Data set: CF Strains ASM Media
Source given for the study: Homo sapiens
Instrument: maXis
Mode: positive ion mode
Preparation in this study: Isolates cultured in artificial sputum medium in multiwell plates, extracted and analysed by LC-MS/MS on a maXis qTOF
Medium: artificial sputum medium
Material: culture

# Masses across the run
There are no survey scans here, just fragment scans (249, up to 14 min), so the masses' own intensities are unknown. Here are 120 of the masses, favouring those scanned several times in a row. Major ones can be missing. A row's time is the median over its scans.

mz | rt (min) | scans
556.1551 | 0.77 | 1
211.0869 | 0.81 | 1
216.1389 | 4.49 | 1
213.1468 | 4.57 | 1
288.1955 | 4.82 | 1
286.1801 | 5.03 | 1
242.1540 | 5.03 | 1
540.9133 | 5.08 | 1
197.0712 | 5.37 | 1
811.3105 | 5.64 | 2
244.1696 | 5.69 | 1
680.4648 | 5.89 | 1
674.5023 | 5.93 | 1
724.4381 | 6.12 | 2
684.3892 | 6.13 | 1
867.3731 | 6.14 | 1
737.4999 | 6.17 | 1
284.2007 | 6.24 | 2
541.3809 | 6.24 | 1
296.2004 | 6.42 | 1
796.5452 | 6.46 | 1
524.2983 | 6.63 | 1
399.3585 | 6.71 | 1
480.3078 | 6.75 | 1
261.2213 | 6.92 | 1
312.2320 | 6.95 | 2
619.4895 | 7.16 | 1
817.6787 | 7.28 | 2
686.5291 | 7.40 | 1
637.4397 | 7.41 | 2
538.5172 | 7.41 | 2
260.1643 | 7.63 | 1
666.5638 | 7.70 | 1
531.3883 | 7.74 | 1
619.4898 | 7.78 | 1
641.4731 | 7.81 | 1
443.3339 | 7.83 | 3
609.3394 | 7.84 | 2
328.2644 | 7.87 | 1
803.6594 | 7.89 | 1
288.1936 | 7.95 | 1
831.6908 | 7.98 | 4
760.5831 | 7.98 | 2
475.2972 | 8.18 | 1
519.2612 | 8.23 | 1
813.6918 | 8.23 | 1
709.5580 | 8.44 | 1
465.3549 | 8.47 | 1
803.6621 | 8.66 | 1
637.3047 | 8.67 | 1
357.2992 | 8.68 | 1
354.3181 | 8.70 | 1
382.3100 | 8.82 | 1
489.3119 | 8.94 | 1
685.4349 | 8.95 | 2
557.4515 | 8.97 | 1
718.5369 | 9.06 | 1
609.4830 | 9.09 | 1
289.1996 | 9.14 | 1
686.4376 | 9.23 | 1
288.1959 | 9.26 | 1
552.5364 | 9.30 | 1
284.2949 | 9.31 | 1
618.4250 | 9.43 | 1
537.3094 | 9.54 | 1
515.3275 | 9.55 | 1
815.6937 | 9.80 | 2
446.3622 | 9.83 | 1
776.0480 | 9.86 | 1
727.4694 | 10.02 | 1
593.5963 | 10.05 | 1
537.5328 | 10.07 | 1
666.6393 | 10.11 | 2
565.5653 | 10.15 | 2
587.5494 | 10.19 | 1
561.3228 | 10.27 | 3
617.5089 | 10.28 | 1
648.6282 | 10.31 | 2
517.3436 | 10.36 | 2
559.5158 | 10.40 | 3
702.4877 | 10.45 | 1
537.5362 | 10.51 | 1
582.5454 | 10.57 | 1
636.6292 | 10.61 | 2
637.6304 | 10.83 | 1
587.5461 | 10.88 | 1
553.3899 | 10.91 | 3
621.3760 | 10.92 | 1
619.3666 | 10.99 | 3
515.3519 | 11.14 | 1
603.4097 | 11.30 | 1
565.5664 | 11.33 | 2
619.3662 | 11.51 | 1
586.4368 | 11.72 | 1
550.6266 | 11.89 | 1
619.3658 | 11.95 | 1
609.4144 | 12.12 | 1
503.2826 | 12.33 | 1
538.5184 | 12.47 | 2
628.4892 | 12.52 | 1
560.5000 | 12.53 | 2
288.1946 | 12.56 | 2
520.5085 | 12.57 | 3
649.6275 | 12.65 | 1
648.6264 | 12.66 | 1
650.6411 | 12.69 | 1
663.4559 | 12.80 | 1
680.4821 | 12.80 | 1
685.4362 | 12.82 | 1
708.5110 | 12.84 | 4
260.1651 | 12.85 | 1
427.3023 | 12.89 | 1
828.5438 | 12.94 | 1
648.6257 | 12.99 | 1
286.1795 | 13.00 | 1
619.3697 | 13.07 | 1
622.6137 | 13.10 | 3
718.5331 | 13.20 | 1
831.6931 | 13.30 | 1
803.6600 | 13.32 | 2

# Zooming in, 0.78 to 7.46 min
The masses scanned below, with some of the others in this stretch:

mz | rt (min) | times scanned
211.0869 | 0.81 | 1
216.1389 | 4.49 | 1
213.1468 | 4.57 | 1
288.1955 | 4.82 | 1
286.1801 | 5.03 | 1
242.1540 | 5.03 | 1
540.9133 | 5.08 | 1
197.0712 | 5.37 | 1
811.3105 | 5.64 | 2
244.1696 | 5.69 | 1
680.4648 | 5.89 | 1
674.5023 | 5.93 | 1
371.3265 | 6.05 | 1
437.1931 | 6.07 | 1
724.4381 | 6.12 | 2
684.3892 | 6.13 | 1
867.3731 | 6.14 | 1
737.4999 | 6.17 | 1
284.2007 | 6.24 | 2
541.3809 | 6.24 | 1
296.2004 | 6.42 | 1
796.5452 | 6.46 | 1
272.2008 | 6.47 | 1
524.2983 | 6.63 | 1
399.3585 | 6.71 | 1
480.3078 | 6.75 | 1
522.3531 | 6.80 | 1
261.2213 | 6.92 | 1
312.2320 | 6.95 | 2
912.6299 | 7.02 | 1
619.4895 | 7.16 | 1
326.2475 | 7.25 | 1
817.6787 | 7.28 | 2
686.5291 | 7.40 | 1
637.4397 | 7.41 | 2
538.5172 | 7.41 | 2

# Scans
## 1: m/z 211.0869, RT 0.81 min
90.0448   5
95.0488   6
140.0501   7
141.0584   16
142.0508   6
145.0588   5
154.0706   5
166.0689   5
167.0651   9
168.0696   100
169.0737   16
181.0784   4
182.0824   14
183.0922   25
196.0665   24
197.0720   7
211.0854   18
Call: C13H10N2O, seen as [M+H]+. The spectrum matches Pyocyanin, Cn1c2cccc(=O)c-2nc2ccccc21 (MSI level 2). The isomer 2-Methoxyphenazine (COc1ccc2nc3ccccc3nc2c1) fits about as well. (Organoheterocyclic compounds > Diazanaphthalenes).
Peak assignments: 140.0501: C10H6N+ (loss of C3H5NO); 183.0922: C12H11N2+ (loss of CO); 211.0854: C13H11N2O+ (precursor)

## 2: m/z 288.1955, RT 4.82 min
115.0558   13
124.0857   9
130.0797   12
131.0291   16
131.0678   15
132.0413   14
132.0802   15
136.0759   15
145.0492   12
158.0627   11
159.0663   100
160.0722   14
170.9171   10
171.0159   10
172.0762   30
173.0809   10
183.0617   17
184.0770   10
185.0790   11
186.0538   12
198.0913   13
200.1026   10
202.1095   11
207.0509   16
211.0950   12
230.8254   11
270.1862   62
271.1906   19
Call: Ion formula probably C18H26NO2+. Much of the strong signal is not assigned to this ion.

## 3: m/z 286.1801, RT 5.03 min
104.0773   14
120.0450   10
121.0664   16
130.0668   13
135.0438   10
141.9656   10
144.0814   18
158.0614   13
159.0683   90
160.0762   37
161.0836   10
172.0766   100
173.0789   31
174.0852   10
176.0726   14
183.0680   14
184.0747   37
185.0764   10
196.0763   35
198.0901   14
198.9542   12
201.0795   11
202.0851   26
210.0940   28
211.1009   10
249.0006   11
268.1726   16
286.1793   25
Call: Ranked ion formulas (unconfirmed): C18H24NO2+ 0.91. The first would be C18H23NO2 as [M+H]+. Assuming C18H24NO2+: assigned product ions: 202.0851 C12H12NO2+, 198.0901 C13H12NO+, 184.0747 C12H10NO+, 172.0766 C11H10NO+, 160.0762 C10H10NO+, 158.0614 C10H8NO+, 144.0814 C10H10N+, 135.0438 C8H7O2+, 120.0450 C7H6NO+. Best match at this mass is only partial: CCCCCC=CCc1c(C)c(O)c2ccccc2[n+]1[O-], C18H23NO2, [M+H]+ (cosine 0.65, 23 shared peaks).

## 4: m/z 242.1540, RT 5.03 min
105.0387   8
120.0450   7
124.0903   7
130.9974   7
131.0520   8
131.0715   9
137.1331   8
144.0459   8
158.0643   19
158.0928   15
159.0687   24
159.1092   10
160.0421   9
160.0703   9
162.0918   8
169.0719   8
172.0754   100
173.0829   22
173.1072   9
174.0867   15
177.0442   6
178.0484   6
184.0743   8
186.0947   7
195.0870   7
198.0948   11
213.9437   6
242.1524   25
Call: Composition C16H20NO+; not identified further. Likely class: Quinolines and derivatives.
Peak assignments: 120.0450: C7H6NO+; 137.1331: C10H17+; 162.0918: C10H12NO+ (loss of C6H8); 172.0754: C11H10NO+ (loss of C5H10); 242.1524: C16H20NO+ (precursor)

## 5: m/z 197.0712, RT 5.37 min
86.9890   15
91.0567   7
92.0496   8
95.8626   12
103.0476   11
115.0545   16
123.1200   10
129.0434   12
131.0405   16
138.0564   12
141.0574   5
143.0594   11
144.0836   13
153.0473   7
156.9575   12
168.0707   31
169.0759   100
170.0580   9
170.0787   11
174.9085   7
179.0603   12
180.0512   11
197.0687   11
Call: C12H9N2O+; most likely C12H8N2O as [M+H]+. No structure assigned.
Peak assignments: 92.0496: C6H6N+; 115.0545: C9H7+ (loss of C3H2N2O); 129.0434: C8H5N2+ (loss of C4H4O); 143.0594: C9H7N2+ (loss of C3H2O); 169.0759: C11H9N2+ (loss of CO); 179.0603: C12H7N2+ (loss of H2O); 197.0687: C12H9N2O+ (precursor)
Chance of each structure for C12H8N2O [M+H]+: 2-Hydroxyphenanzine, Oc1ccc2nc3ccccc3nc2c1: 0.16; none of these: 0.84

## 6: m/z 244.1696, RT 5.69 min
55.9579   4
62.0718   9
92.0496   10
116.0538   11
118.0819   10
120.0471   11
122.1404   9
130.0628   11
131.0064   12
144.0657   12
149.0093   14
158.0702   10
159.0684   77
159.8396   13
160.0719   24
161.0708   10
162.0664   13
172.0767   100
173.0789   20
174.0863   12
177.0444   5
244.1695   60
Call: C16H22NO+; most likely C16H21NO as [M+H]+. No structure assigned. Likely class: Quinolines and derivatives.
Peak assignments: 92.0496: C6H6N+; 172.0767: C11H10NO+ (loss of C5H12); 244.1695: C16H22NO+ (precursor)
Chance of each structure for C16H21NO [M+H]+: HHQ, CCCCCCCc1cc(=O)c2ccccc2[nH]1: 0.13; 2-(5-methylhexyl)-1H-quinolin-4-one, CC(C)CCCCc1cc(=O)c2ccccc2[nH]1: 0.08; none of these: 0.79

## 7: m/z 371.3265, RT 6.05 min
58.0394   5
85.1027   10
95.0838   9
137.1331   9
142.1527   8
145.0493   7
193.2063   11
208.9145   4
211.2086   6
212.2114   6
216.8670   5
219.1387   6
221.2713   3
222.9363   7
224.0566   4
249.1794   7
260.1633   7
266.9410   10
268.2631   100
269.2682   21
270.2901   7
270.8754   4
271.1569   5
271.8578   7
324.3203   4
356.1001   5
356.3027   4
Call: Composition C21H43N2O3+; not identified further.
Peak assignments: 137.1331: C10H17+; 268.2631: C17H34NO+

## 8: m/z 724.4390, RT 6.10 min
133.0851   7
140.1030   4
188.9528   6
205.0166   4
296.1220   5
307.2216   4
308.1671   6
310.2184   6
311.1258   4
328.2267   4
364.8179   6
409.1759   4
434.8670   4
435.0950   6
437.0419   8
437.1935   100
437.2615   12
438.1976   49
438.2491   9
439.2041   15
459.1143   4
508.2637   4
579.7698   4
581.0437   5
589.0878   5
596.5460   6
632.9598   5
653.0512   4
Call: Ranked ion formulas (unconfirmed): C35H67NO12P+ 0.18.

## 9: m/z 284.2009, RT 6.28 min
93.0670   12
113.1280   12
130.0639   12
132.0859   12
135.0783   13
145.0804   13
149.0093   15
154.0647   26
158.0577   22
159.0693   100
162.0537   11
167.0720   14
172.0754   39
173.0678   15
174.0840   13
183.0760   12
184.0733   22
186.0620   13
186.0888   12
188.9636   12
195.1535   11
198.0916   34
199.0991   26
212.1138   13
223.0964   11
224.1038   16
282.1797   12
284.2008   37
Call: C19H26NO+; most likely C19H25NO as [M+H]+. No structure assigned.

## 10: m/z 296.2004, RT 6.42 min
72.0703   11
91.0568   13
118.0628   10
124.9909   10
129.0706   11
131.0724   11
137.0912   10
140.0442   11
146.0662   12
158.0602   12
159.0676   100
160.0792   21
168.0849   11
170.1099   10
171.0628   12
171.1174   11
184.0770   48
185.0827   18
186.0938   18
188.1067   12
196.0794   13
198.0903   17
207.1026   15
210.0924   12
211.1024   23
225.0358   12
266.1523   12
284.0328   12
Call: Ranked ion formulas (unconfirmed): C20H26NO+ 0.84. The first would be C20H25NO as [M+H]+. Assuming C20H26NO+: assigned ions: 266.1523 C18H20NO+, 210.0924 C14H12NO+, 198.0903 C13H12NO+, 188.1067 C12H14NO+, 184.0770 C12H10NO+, 171.1174 C13H15+, 158.0602 C10H8NO+, 129.0706 C10H9+.

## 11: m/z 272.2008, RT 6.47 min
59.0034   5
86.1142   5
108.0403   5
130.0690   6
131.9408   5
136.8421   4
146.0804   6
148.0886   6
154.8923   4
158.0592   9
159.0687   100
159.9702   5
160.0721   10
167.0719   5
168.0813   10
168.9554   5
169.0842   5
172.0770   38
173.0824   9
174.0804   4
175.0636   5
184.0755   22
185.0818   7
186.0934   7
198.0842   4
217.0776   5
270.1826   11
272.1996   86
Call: [M+H]+ of C18H25NO; a weak lead is 2-Nonylquinolin-4(1h)-One, CCCCCCCCCc1cc(=O)c2ccccc2[nH]1 or something close to it. This scan alone may not settle the call.
Peak assignments: 158.0592: C10H8NO+; 172.0770: C11H10NO+; 272.1996: C18H26NO+ (precursor)
Chance of each structure for C18H25NO [M+H]+: 2-Nonylquinolin-4(1h)-One, CCCCCCCCCc1cc(=O)c2ccccc2[nH]1: 0.37; none of these: 0.63

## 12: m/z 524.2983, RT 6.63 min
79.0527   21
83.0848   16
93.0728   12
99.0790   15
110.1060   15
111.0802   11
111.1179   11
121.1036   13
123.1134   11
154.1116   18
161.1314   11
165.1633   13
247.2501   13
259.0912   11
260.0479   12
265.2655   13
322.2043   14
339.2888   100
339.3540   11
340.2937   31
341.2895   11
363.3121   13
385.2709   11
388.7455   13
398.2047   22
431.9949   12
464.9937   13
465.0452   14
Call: A weak lead: LPS 18:1, C24H46NO9P, [M+H]+.

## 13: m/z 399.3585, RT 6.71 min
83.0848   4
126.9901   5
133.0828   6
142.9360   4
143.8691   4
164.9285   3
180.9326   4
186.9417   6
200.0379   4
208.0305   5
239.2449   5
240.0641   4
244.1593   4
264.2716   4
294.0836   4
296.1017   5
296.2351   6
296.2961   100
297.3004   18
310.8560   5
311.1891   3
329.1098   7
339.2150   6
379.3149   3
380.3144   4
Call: C23H47N2O3+; most likely C23H46N2O3 as [M+H]+. No structure assigned. Likely class: Carboxylic acids and derivatives.
Peak assignments: 296.2961: C19H38NO+
Chance of each structure for C23H46N2O3 [M+H]+: pendecamaine, CCCCCCCCCCCCCCCC(=O)NCCC[N+](C)(C)CC(=O)[O-]: 0.47; none of these: 0.53

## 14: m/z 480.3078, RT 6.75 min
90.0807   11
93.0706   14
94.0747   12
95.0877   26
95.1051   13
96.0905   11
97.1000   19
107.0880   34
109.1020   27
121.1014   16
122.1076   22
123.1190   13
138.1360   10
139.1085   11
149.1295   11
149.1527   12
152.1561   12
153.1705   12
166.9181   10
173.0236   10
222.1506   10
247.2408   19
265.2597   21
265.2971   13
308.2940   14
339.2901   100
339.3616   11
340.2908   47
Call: Level 3: LPE 18:1 | C23H46NO7P | [M+H]+. Double-bond position and branching are not determined.
Peak assignments: 93.0706: C7H9+; 97.1000: C7H13+; 109.1020: C8H13+; 121.1014: C9H13+; 222.1506: C13H20NO2+; 247.2408: C18H31+; 308.2940: C20H38NO+; 339.2901: C21H39O3+

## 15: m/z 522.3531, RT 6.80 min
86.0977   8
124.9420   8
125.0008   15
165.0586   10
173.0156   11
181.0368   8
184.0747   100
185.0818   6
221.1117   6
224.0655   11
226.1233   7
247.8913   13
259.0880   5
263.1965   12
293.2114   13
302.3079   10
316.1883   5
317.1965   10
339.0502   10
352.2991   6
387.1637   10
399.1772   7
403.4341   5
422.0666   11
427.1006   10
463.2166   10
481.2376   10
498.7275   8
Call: Ion formula probably C26H53NO7P+. Likely class: Glycerophospholipids.
Peak assignments: 86.0977: C5H12N+; 125.0008: C2H6O4P+; 185.0818: C9H13O4+; 226.1233: C15H16NO+; 302.3079: C18H40NO2+; 316.1883: C12H31NO6P+

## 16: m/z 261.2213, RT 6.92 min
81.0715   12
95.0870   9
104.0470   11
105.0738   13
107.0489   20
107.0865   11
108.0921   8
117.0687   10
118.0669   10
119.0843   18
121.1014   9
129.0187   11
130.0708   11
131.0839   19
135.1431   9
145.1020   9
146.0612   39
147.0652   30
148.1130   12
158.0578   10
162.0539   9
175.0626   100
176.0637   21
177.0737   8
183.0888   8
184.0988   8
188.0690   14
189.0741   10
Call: Fragments with one fitting formula: 145.1020 C11H13+, 121.1014 C9H13+, 107.0865 C8H11+.

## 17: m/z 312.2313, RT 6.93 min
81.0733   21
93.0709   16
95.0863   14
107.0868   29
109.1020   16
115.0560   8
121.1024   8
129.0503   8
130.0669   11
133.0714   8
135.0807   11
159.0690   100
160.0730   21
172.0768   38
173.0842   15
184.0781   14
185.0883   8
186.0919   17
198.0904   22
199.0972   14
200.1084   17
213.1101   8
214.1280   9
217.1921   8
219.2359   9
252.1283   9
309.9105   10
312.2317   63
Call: C21H30NO+; most likely C21H29NO as [M+H]+. No structure assigned. Likely class: Quinolines and derivatives.
Peak assignments: 93.0709: C7H9+; 95.0863: C7H11+; 107.0868: C8H11+; 109.1020: C8H13+; 121.1024: C9H13+; 135.0807: C9H11O+; 172.0768: C11H10NO+; 186.0919: C12H12NO+; 198.0904: C13H12NO+; 200.1084: C13H14NO+; 312.2317: C21H30NO+ (precursor)

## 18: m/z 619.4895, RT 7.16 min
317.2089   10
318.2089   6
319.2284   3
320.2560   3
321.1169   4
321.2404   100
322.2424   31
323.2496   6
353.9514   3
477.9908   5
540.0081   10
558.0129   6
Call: Composition C36H68NaO6+; not identified further.

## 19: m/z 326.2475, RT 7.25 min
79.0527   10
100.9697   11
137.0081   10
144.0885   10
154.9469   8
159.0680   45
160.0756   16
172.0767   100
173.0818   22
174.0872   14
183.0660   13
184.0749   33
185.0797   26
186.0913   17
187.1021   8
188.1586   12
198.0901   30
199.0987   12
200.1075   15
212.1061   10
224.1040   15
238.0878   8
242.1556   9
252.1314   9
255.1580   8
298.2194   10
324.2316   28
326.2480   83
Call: Ranked ion formulas (unconfirmed): C22H32NO+ 0.68. The first would be C22H31NO as [M+H]+. Assuming C22H32NO+: assigned product ions: 242.1556 C16H20NO+, 212.1061 C14H14NO+, 200.1075 C13H14NO+, 198.0901 C13H12NO+, 186.0913 C12H12NO+, 184.0749 C12H10NO+, 172.0767 C11H10NO+, 160.0756 C10H10NO+.

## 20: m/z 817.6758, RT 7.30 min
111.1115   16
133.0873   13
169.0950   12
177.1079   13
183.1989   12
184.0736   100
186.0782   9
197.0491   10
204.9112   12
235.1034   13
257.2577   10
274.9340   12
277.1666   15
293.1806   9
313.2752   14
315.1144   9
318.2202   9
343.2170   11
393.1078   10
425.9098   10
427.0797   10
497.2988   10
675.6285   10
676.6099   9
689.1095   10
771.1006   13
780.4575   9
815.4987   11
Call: Ion formula probably C46H94N2O7P+. This scan alone may not settle the call.
Peak assignments: 184.0736: C5H15NO4P+; 257.2577: C15H33N2O+

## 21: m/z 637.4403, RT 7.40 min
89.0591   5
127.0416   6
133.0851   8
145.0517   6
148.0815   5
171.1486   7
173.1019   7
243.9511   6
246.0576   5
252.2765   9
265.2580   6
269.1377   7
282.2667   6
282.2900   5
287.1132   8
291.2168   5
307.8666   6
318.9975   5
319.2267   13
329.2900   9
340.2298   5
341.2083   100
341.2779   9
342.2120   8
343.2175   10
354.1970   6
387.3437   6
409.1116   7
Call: Fragments with one fitting formula: 173.1019 C6H13N4O2+, 89.0591 C4H9O2+.

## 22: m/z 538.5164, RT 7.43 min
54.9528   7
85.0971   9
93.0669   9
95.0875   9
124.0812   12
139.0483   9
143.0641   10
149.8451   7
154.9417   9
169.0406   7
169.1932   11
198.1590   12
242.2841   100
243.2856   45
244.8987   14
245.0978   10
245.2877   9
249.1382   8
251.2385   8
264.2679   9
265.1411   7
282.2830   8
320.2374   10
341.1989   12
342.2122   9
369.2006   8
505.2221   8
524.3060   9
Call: Ion formula probably C34H68NO3+. This scan alone may not settle the call. Much of the strong signal is not assigned to this ion.

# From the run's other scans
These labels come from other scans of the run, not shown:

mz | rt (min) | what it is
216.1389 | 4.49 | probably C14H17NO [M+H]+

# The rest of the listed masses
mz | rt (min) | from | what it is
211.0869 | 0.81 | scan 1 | putatively Pyocyanin or an isomer, C13H10N2O [M+H]+
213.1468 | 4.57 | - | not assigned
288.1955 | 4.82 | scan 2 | tentatively C18H26NO2+ (the spectrum may be mixed)
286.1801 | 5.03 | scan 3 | not assigned
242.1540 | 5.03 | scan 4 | C16H20NO+
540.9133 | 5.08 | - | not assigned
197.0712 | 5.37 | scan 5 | probably C12H8N2O [M+H]+
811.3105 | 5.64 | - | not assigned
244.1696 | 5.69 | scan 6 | probably C16H21NO [M+H]+
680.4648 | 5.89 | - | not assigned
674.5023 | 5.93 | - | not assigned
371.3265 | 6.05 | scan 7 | C21H43N2O3+
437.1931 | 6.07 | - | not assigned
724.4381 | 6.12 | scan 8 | not assigned
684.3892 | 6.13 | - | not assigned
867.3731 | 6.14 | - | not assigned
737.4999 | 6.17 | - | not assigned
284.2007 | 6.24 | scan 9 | probably C19H25NO [M+H]+
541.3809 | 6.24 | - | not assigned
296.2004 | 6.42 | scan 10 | not assigned
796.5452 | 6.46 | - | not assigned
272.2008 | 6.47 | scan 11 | tentatively 2-Nonylquinolin-4(1h)-One or an isomer, C18H25NO [M+H]+
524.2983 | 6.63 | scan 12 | tentatively LPS 18:1, C24H46NO9P [M+H]+
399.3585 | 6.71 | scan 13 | probably C23H46N2O3 [M+H]+
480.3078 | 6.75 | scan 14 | LPE 18:1, C23H46NO7P [M+H]+
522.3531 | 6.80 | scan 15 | tentatively C26H53NO7P+
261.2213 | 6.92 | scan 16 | not assigned
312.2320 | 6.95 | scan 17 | probably C21H29NO [M+H]+
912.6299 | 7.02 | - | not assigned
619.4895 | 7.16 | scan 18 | C36H68NaO6+
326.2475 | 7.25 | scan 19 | not assigned
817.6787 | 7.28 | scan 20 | tentatively C46H94N2O7P+
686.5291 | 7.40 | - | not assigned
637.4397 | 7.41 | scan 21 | not assigned
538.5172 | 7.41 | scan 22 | tentatively C34H68NO3+ (the spectrum may be mixed)